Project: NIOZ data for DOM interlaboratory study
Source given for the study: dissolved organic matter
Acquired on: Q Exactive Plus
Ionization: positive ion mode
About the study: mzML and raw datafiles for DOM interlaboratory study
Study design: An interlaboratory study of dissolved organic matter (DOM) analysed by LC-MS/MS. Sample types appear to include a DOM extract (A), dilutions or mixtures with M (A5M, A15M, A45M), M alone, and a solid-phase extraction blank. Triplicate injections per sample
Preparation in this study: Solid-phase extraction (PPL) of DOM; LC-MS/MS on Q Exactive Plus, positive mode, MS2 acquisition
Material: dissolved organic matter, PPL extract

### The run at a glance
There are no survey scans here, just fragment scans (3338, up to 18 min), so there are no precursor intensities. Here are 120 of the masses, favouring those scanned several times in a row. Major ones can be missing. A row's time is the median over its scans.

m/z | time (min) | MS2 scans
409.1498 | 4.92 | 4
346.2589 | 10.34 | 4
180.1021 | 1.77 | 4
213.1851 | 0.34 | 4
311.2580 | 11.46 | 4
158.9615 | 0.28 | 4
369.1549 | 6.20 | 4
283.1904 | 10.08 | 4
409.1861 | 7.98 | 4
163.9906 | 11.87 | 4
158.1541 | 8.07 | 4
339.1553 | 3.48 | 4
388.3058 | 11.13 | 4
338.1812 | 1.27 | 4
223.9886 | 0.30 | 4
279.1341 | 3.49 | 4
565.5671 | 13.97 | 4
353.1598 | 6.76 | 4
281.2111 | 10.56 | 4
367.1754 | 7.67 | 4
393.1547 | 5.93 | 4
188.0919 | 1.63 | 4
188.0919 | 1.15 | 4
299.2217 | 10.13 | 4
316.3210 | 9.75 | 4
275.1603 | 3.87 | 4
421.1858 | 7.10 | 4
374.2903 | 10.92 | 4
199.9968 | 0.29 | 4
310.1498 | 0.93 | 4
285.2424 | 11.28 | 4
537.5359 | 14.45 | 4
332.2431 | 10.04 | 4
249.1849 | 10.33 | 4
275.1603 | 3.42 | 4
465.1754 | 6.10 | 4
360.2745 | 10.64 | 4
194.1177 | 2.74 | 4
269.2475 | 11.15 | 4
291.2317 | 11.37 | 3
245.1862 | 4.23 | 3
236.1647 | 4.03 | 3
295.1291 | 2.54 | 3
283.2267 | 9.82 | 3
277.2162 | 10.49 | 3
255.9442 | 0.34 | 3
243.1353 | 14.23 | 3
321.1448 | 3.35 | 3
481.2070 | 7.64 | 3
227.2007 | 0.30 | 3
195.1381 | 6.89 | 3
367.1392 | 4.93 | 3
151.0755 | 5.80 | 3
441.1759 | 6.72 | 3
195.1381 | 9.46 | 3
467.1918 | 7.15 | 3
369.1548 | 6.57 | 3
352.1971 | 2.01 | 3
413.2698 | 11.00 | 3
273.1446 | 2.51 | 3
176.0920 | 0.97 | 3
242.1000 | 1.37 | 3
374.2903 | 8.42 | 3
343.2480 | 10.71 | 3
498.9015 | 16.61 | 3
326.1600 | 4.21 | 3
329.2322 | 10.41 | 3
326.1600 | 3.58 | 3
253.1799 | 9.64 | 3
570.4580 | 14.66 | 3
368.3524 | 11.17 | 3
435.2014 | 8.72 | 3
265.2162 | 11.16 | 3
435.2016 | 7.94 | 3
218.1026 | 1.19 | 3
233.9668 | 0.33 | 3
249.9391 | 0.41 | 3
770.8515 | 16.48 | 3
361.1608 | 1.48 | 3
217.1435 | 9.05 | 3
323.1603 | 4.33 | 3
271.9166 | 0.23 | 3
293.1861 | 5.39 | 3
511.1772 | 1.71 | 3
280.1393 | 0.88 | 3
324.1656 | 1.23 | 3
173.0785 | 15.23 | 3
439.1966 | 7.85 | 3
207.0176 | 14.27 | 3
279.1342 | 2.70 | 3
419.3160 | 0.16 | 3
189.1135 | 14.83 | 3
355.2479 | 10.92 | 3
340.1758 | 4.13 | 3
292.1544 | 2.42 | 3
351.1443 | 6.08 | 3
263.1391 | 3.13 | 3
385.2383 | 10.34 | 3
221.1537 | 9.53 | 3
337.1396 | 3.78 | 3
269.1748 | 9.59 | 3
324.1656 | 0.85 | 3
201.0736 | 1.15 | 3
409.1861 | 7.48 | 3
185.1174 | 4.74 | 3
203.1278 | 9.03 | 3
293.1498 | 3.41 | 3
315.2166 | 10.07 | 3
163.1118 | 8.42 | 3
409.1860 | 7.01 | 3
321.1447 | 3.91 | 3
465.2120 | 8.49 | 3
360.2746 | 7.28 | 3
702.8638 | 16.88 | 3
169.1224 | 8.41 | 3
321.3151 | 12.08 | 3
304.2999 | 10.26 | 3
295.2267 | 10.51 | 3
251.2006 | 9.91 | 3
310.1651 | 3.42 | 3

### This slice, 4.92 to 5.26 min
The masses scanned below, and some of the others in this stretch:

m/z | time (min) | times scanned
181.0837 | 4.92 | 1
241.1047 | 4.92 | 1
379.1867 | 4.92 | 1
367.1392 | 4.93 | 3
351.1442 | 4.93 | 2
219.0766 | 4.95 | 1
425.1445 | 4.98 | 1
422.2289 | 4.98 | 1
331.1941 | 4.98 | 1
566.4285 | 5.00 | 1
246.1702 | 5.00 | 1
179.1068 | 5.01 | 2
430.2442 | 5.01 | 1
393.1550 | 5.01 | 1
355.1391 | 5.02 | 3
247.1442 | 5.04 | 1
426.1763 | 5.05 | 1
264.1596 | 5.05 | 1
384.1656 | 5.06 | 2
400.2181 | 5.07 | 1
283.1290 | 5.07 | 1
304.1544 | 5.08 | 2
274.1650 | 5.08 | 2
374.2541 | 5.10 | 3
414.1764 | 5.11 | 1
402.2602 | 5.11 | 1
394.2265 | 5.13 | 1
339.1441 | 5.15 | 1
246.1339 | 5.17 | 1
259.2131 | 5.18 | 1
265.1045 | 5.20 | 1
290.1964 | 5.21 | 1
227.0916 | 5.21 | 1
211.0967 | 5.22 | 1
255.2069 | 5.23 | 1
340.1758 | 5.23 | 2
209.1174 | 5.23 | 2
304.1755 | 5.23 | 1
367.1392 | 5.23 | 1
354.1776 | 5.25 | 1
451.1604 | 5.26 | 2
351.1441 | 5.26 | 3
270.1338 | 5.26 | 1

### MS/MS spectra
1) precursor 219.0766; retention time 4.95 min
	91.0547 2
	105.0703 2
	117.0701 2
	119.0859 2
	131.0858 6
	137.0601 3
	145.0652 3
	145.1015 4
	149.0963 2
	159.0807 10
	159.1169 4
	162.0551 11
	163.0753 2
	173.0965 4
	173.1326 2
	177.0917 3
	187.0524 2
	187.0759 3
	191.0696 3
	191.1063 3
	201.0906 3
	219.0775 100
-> Ion formula probably C11H11N2O3+.

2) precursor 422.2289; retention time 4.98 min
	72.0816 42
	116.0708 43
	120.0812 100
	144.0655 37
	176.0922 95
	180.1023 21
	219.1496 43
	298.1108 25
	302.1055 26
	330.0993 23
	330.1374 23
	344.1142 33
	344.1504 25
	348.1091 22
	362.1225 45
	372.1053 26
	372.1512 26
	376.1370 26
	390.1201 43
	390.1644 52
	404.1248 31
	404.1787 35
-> Mass differences fit C8H13NO5 to 219.1496. Fragments with one fitting formula: 144.0655 C6H10NO3+, 120.0812 C8H10N+, 116.0708 C5H10NO2+. Possible markers: 120.0812 (phenylalanine immonium).

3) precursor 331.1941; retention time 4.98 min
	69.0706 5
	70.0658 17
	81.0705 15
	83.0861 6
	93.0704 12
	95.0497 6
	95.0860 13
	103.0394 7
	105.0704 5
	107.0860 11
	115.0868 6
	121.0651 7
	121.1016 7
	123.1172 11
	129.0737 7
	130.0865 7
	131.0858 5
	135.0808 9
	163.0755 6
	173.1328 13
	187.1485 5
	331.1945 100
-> Fragments with one fitting formula: 173.1328 C13H17+, 131.0858 C10H11+, 130.0865 C6H12NO2+, 123.1172 C9H15+, 121.1016 C9H13+, 121.0651 C8H9O+, 115.0868 C5H11N2O+, 107.0860 C8H11+, 105.0704 C8H9+, 103.0394 C4H7O3+, 95.0860 C7H11+, 95.0497 C6H7O+, 93.0704 C7H9+, 83.0861 C6H11+, 81.0705 C6H9+, 70.0658 C4H8N+. Possible markers: 70.0658 (proline immonium).

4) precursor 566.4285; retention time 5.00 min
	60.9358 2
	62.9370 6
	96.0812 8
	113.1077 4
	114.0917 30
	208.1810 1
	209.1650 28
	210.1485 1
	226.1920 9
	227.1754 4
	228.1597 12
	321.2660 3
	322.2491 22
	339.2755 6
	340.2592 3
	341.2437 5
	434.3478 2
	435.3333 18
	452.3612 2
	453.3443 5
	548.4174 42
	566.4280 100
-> [M+H]+ of C30H55N5O5; best candidate, uncertain: O=C1CCCCCNC(=O)CCCCCNC(=O)CCCCCNC(=O)CCCCCNC(=O)CCCCCN1. (p = 0.58).
Possible structures for C30H55N5O5 [M+H]+ (probability):
  0.58 O=C1CCCCCNC(=O)CCCCCNC(=O)CCCCCNC(=O)CCCCCNC(=O)CCCCCN1
  0.42 not listed
Peak assignments:
  96.0812 C6H10N+
  113.1077 C6H13N2+
  114.0917 C6H12NO+
  209.1650 C12H21N2O+
  226.1920 C12H24N3O+
  227.1754 C12H23N2O2+
  228.1597 C12H22NO3+
  321.2660 C18H33N4O+
  322.2491 C18H32N3O2+
  339.2755 C18H35N4O2+
  341.2437 C18H33N2O4+
  435.3333 C24H43N4O3+
  453.3443 C24H45N4O4+
  548.4174 C30H54N5O4+
  566.4280 C30H56N5O5+ precursor

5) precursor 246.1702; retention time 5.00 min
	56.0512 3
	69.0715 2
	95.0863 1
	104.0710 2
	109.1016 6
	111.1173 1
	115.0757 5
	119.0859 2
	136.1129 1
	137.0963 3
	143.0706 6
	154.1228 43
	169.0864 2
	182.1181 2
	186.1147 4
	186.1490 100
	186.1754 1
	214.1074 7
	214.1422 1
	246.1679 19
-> The ion is C12H24NO4+. (p = 1.00).
Peak assignments:
  109.1016 C8H13+
  115.0757 C6H11O2+
  143.0706 C7H11O3+
  154.1228 C9H16NO+
  186.1490 C10H20NO2+
  246.1679 C12H24NO4+ precursor

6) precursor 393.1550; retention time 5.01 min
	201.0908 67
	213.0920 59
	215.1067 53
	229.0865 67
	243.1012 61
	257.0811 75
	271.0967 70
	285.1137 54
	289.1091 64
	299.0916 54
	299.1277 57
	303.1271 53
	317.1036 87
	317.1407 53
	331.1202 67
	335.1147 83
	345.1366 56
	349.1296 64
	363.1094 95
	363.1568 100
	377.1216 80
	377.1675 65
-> Ion formula probably C20H25O8+. (p = 0.63).
Possible structures for C20H24O8 [M+H]+ (probability):
  0.15 C=C(C)C(=O)OC1CC2(C)OC(=CC2=O)C(CO)=CC2OC(=O)C(COC)C21
  0.04 C=C(C)C(=O)OC1CC23COC(CC(C)(C=C4OC(=O)C(COC)=C41)O2)C3O
  0.81 not listed
Peak assignments:
  201.0908 C13H13O2+
  213.0920 C14H13O2+
  215.1067 C14H15O2+
  229.0865 C14H13O3+
  257.0811 C15H13O4+
  271.0967 C16H15O4+
  285.1137 C17H17O4+
  299.0916 C17H15O5+
  317.1036 C17H17O6+
  349.1296 C18H21O7+
  363.1094 C18H19O8+

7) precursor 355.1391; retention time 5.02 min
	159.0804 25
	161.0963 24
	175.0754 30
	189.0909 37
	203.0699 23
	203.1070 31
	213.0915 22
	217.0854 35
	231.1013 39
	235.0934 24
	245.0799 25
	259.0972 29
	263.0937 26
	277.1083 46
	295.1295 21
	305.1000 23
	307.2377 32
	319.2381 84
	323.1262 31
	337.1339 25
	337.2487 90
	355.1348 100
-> The ion is C17H23O8+. This ion alone may not settle the call. (p = 0.97).
Peak assignments:
  159.0804 C11H11O+
  161.0963 C11H13O+
  175.0754 C11H11O2+
  189.0909 C12H13O2+
  203.0699 C12H11O3+
  203.1070 C13H15O2+
  213.0915 C14H13O2+
  231.1013 C14H15O3+
  259.0972 C15H15O4+
  277.1083 C15H17O5+

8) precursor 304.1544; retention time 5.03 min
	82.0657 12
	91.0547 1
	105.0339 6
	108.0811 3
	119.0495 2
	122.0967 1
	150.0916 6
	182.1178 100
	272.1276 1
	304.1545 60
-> Neutral formula C17H21NO4 ([M+H]+); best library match Cocaine, SMILES O(C)C(=O)C1C(OC(=O)c2ccccc2)CC2CCC1N2C.
Peak assignments:
  82.0657 C5H8N+
  91.0547 C7H7+
  105.0339 C7H5O+ benzoyl
  108.0811 C7H10N+
  119.0495 C8H7O+
  122.0967 C8H12N+
  150.0916 C9H12NO+
  182.1178 C10H16NO2+ (piece *C1CC2CCC(C1C(=O)OC)N2C)
  304.1545 C17H22NO4+ precursor

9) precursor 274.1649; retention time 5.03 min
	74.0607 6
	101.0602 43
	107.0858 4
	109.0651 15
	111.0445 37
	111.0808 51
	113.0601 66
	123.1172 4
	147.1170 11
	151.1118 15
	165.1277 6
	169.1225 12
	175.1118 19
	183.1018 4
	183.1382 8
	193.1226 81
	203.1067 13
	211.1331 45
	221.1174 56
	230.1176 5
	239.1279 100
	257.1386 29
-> The ion is C13H24NO5+. (p = 1.00).
Peak assignments:
  101.0602 C5H9O2+
  107.0858 C8H11+
  109.0651 C7H9O+
  111.0445 C6H7O2+
  111.0808 C7H11O+
  113.0601 C6H9O2+
  123.1172 C9H15+
  147.1170 C11H15+
  151.1118 C10H15O+
  165.1277 C11H17O+
  169.1225 C10H17O2+
  175.1118 C12H15O+
  183.1382 C11H19O2+
  193.1226 C12H17O2+
  203.1067 C13H15O2+
  211.1331 C12H19O3+
  221.1174 C13H17O3+
  239.1279 C13H19O4+
  257.1386 C13H21O5+

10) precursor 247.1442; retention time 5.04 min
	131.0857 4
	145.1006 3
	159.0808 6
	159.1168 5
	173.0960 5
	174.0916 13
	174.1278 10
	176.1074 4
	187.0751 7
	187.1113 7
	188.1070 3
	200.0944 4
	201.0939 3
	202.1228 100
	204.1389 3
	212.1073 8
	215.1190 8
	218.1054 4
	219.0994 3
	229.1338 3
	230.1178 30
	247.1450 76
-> The ion is C14H19N2O2+. (p = 1.00).
Peak assignments:
  159.0808 C11H11O+
  159.1168 C12H15+
  173.0960 C12H13O+
  174.0916 C11H12NO+
  174.1278 C12H16N+
  176.1074 C11H14NO+
  187.0751 C12H11O2+
  187.1113 C13H15O+
  202.1228 C13H16NO+
  212.1073 C14H14NO+
  215.1190 C13H15N2O+
  230.1178 C14H16NO2+
  247.1450 C14H19N2O2+ precursor

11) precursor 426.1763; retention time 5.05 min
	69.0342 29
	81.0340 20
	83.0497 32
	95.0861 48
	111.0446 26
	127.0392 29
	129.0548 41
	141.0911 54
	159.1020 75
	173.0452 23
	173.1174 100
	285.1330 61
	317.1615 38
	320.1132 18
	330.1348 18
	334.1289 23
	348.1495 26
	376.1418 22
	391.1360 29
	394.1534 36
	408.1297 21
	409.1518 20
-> Ion formula probably C20H28NO9+. (p = 0.58).
Peak assignments:
  69.0342 C4H5O+
  81.0340 C5H5O+
  83.0497 C5H7O+
  95.0861 C7H11+
  111.0446 C6H7O2+
  127.0392 C6H7O3+
  129.0548 C6H9O3+
  141.0911 C8H13O2+
  159.1020 C8H15O3+
  173.0452 C7H9O5+
  173.1174 C9H17O3+
  320.1132 C16H18NO6+
  330.1348 C18H20NO5+
  334.1289 C17H20NO6+
  409.1518 C20H25O9+

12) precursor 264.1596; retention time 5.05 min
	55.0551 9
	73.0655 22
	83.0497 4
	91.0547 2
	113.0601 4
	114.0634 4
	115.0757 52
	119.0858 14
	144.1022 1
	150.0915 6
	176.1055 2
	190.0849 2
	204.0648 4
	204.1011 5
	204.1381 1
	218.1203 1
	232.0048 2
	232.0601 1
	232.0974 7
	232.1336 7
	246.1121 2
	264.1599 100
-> The ion is C15H22NO3+. (p = 0.99).
Peak assignments:
  55.0551 C4H7+
  73.0655 C4H9O+
  83.0497 C5H7O+
  91.0547 C7H7+
  113.0601 C6H9O2+
  115.0757 C6H11O2+
  119.0858 C9H11+
  150.0915 C9H12NO+
  232.1336 C14H18NO2+
  264.1599 C15H22NO3+ precursor

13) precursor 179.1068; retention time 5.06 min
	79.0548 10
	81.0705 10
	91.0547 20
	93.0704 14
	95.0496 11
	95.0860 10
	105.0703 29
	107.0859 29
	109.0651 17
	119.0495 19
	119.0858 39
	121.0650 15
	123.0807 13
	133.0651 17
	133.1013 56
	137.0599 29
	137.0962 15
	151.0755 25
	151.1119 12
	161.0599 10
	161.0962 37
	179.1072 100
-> The ion is C11H15O2+. (p = 1.00).
Peak assignments:
  79.0548 C6H7+
  81.0705 C6H9+
  91.0547 C7H7+
  93.0704 C7H9+
  95.0496 C6H7O+
  95.0860 C7H11+
  105.0703 C8H9+
  107.0859 C8H11+
  109.0651 C7H9O+
  119.0495 C8H7O+
  119.0858 C9H11+
  121.0650 C8H9O+
  123.0807 C8H11O+
  133.0651 C9H9O+
  133.1013 C10H13+
  137.0599 C8H9O2+
  137.0962 C9H13O+
  151.0755 C9H11O2+
  151.1119 C10H15O+
  161.0962 C11H13O+
  179.1072 C11H15O2+ precursor

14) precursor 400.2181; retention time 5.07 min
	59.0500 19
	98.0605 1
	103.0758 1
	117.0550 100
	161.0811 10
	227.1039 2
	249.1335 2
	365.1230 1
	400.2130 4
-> Likely formula C16H30O10 ([M+NH4]+, ion C16H34NO10+). (p = 0.98).
Possible structures for C16H30O10 [M+NH4]+ (probability):
  0.47 COC(=O)COCCOCCOCCOCCOCCOCC(=O)OC
  0.04 O=C(O)CCOCCOCCOCCOCCOCCOCCC(=O)O
  0.49 not listed
Peak assignments:
  59.0500 C3H7O+
  117.0550 C5H9O3+
  161.0811 C7H13O4+

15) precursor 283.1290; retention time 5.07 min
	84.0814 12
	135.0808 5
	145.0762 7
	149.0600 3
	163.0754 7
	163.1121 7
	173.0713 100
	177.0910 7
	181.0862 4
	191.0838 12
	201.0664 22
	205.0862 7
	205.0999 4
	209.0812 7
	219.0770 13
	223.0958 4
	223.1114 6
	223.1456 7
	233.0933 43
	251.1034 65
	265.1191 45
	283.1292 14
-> Likely formula C13H18N2O5 ([M+H]+, ion C13H19N2O5+). (p = 0.98).
Peak assignments:
  84.0814 C5H10N+
  135.0808 C9H11O+
  145.0762 C9H9N2+
  163.0754 C10H11O2+
  163.1121 C11H15O+
  173.0713 C10H9N2O+
  177.0910 C11H13O2+
  201.0664 C11H9N2O2+
  205.0862 C12H13O3+
  209.0812 C11H13O4+
  219.0770 C11H11N2O3+
  233.0933 C12H13N2O3+
  251.1034 C12H15N2O4+
  265.1191 C13H17N2O4+
  283.1292 C13H19N2O5+ precursor

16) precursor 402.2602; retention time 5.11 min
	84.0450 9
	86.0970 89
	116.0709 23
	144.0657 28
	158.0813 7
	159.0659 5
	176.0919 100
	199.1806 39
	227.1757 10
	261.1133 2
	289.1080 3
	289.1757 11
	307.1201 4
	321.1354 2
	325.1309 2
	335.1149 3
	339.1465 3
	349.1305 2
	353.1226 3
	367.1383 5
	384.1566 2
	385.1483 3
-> Likely formula C19H35N3O6 ([M+H]+, ion C19H36N3O6+). (p = 0.97).
Peak assignments:
  84.0450 C4H6NO+
  86.0970 C5H12N+
  116.0709 C5H10NO2+
  144.0657 C6H10NO3+
  158.0813 C7H12NO3+
  159.0659 C7H11O4+
  176.0919 C7H14NO4+
  199.1806 C11H23N2O+
  227.1757 C12H23N2O2+

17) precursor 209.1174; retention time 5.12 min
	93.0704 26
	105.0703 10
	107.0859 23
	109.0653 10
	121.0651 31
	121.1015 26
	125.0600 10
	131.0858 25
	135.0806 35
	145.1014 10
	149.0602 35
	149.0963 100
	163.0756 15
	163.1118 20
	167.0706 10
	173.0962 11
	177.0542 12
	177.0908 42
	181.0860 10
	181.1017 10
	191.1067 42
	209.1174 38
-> The ion is C12H17O3+. (p = 1.00).
Peak assignments:
  93.0704 C7H9+
  105.0703 C8H9+
  107.0859 C8H11+
  109.0653 C7H9O+
  121.0651 C8H9O+
  121.1015 C9H13+
  125.0600 C7H9O2+
  131.0858 C10H11+
  135.0806 C9H11O+
  145.1014 C11H13+
  149.0602 C9H9O2+
  149.0963 C10H13O+
  163.0756 C10H11O2+
  163.1118 C11H15O+
  167.0706 C9H11O3+
  173.0962 C12H13O+
  177.0908 C11H13O2+
  181.0860 C10H13O3+
  191.1067 C12H15O2+
  209.1174 C12H17O3+ precursor

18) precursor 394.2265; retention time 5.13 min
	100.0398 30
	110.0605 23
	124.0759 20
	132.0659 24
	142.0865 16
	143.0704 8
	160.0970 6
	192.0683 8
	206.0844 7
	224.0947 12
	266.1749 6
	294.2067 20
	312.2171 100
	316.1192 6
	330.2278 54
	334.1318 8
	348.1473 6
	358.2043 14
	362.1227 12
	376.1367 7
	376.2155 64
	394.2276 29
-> Ranked ion formulas (unconfirmed): C18H36NO6S+ 0.22. Fragments with one fitting formula: 160.0970 C7H14NO3+, 143.0704 C7H11O3+, 142.0865 C7H12NO2+, 132.0659 C5H10NO3+, 124.0759 C7H10NO+, 110.0605 C6H8NO+, 100.0398 C4H6NO2+.

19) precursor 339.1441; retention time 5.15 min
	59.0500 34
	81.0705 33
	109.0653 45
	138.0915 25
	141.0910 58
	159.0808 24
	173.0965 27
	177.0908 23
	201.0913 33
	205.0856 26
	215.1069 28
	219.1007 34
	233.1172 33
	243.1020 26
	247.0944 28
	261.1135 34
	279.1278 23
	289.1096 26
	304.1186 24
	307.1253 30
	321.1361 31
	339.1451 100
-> The ion is C17H23O7+. (p = 0.98).
Possible structures for C17H22O7 [M+H]+ (probability):
  0.14 CC(=O)OC1(C)CCC2(O)C(OC(=O)C2(C)O)C2=C(C)C(=O)CC21
  0.86 not listed
Peak assignments:
  59.0500 C3H7O+
  81.0705 C6H9+
  109.0653 C7H9O+
  141.0910 C8H13O2+
  159.0808 C11H11O+
  173.0965 C12H13O+
  177.0908 C11H13O2+
  201.0913 C13H13O2+
  205.0856 C12H13O3+
  215.1069 C14H15O2+
  233.1172 C14H17O3+
  243.1020 C15H15O3+
  261.1135 C15H17O4+
  339.1451 C17H23O7+ precursor

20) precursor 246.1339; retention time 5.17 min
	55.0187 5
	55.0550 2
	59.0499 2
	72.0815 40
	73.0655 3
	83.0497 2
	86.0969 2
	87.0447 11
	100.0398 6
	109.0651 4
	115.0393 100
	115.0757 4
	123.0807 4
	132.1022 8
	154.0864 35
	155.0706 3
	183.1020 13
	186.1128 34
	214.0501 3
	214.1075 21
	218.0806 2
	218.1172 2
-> Likely formula C11H19NO5 ([M+H]+, ion C11H20NO5+). (p = 0.97).
Peak assignments:
  55.0187 C3H3O+
  72.0815 C4H10N+
  87.0447 C4H7O2+
  100.0398 C4H6NO2+
  109.0651 C7H9O+
  115.0393 C5H7O3+
  132.1022 C6H14NO2+
  154.0864 C8H12NO2+
  183.1020 C10H15O3+
  186.1128 C9H16NO3+
  214.1075 C10H16NO4+

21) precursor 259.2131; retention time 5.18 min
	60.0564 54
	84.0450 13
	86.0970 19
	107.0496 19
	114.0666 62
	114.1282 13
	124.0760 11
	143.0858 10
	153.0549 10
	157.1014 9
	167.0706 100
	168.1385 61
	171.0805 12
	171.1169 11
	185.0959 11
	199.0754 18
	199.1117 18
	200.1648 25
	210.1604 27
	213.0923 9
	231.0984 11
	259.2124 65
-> Likely formula C12H26N4O2 ([M+H]+, ion C12H27N4O2+). A better scan would help confirm this. (p = 0.74).
Peak assignments:
  84.0450 C4H6NO+
  86.0970 C5H12N+
  107.0496 C7H7O+
  114.0666 C4H8N3O+
  114.1282 C7H16N+
  124.0760 C7H10NO+
  168.1385 C10H18NO+
  200.1648 C11H22NO2+
  210.1604 C11H20N3O+
  259.2124 C12H27N4O2+ precursor

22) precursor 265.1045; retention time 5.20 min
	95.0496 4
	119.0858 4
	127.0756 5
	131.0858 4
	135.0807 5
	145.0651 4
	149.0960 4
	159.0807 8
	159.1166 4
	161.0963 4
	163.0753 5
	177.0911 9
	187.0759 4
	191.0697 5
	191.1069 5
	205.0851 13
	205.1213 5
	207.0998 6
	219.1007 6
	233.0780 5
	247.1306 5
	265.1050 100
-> The ion is C12H18NaO5+. This ion alone may not settle the call. (p = 0.96).
Peak assignments:
  95.0496 C6H7O+
  119.0858 C9H11+
  127.0756 C7H11O2+
  131.0858 C10H11+
  135.0807 C9H11O+
  145.0651 C10H9O+
  149.0960 C10H13O+
  159.0807 C11H11O+
  161.0963 C11H13O+
  163.0753 C10H11O2+
  177.0911 C11H13O2+
  187.0759 C12H11O2+
  191.1069 C12H15O2+
  205.0851 C10H14NaO3+
  207.0998 C10H16NaO3+
  219.1007 C11H16NaO3+
  265.1050 C12H18NaO5+ precursor

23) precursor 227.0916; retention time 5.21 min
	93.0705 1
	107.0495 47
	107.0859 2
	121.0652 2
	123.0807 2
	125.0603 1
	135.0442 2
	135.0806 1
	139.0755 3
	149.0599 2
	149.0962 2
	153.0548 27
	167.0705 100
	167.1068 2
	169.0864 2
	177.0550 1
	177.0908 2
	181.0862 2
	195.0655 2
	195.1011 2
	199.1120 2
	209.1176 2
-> Likely formula C11H14O5 ([M+H]+, ion C11H15O5+). (p = 0.90).
Peak assignments:
  107.0495 C7H7O+
  153.0548 C8H9O3+
  167.0705 C9H11O3+

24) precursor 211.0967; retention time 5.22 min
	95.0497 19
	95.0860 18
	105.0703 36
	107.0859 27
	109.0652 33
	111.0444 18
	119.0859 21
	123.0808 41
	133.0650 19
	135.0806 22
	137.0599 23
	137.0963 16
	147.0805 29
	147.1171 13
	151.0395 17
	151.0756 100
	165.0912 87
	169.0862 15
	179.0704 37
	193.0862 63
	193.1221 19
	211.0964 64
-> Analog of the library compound (CC(C(=O)O)=C1CCC2(C)CCC(=O)C(C)C2C1=O); mass difference -54.0470, -C4H6. So [M+H]+ of C11H14O4. Treat the relationship as a lead only.
Peak assignments:
  95.0497 C6H7O+
  95.0860 C7H11+
  105.0703 C8H9+
  107.0859 C8H11+
  109.0652 C7H9O+
  119.0859 C9H11+
  123.0808 C8H11O+
  135.0806 C9H11O+
  137.0599 C8H9O2+
  137.0963 C9H13O+
  147.0805 C10H11O+
  151.0756 C9H11O2+
  165.0912 C10H13O2+
  193.0862 C11H13O3+
  211.0964 C11H15O4+ precursor

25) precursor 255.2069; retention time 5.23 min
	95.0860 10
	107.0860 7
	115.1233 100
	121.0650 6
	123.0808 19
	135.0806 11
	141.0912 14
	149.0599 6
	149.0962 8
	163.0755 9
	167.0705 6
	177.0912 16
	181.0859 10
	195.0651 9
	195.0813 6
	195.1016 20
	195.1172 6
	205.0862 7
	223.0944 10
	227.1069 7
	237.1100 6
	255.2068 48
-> Ion formula probably C14H27N2O2+. (p = 0.79).
Peak assignments:
  95.0860 C7H11+
  107.0860 C8H11+
  115.1233 C6H15N2+
  121.0650 C8H9O+
  123.0808 C8H11O+
  135.0806 C9H11O+
  141.0912 C8H13O2+
  255.2068 C14H27N2O2+ precursor

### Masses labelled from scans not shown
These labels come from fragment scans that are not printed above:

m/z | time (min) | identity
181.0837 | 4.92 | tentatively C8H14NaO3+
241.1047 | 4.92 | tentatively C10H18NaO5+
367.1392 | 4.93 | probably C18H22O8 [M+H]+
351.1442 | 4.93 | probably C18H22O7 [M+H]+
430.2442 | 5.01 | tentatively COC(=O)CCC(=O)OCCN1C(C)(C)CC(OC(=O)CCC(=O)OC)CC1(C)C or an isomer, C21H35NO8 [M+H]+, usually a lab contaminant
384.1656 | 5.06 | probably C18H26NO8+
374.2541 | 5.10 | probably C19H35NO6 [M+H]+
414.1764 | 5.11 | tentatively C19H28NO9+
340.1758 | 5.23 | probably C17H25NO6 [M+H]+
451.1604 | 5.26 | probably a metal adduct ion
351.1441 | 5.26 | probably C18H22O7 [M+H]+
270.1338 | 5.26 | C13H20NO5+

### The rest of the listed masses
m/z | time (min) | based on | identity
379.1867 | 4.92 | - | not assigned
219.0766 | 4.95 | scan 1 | tentatively C11H11N2O3+
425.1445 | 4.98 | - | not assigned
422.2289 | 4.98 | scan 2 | not assigned
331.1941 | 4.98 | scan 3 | not assigned
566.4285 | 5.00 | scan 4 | tentatively O=C1CCCCCNC(=O)CCCCCNC(=O)CCCCCNC(=O)CCCCCNC(=O)CCCCCN1, C30H55N5O5 [M+H]+, usually a lab contaminant
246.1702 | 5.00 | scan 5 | C12H24NO4+
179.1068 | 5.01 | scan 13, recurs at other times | C11H15O2+ (perhaps background, or a peak's tail)
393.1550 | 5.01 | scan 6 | tentatively C20H25O8+
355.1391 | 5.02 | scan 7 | probably C17H23O8+
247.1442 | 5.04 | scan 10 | C14H19N2O2+
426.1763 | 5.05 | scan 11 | tentatively C20H28NO9+
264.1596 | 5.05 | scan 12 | C15H22NO3+
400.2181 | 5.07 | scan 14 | probably C16H30O10 [M+NH4]+
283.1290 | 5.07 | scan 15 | probably C13H18N2O5 [M+H]+
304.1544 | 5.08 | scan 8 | putatively Cocaine, C17H21NO4 [M+H]+
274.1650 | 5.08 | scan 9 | C13H24NO5+
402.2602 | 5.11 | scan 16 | probably C19H35N3O6 [M+H]+
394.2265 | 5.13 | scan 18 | not assigned
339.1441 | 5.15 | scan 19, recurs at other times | C17H23O7+ (perhaps background, or a peak's tail)
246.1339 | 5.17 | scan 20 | probably C11H19NO5 [M+H]+
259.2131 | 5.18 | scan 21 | probably C12H26N4O2 [M+H]+
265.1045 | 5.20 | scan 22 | probably C12H18NaO5+
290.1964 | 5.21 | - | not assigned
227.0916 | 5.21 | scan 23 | probably C11H14O5 [M+H]+
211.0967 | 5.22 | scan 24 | probably C11H14O4 [M+H]+
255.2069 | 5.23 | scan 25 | tentatively C14H27N2O2+
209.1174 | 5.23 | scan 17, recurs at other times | C12H17O3+ (perhaps background, or a peak's tail)
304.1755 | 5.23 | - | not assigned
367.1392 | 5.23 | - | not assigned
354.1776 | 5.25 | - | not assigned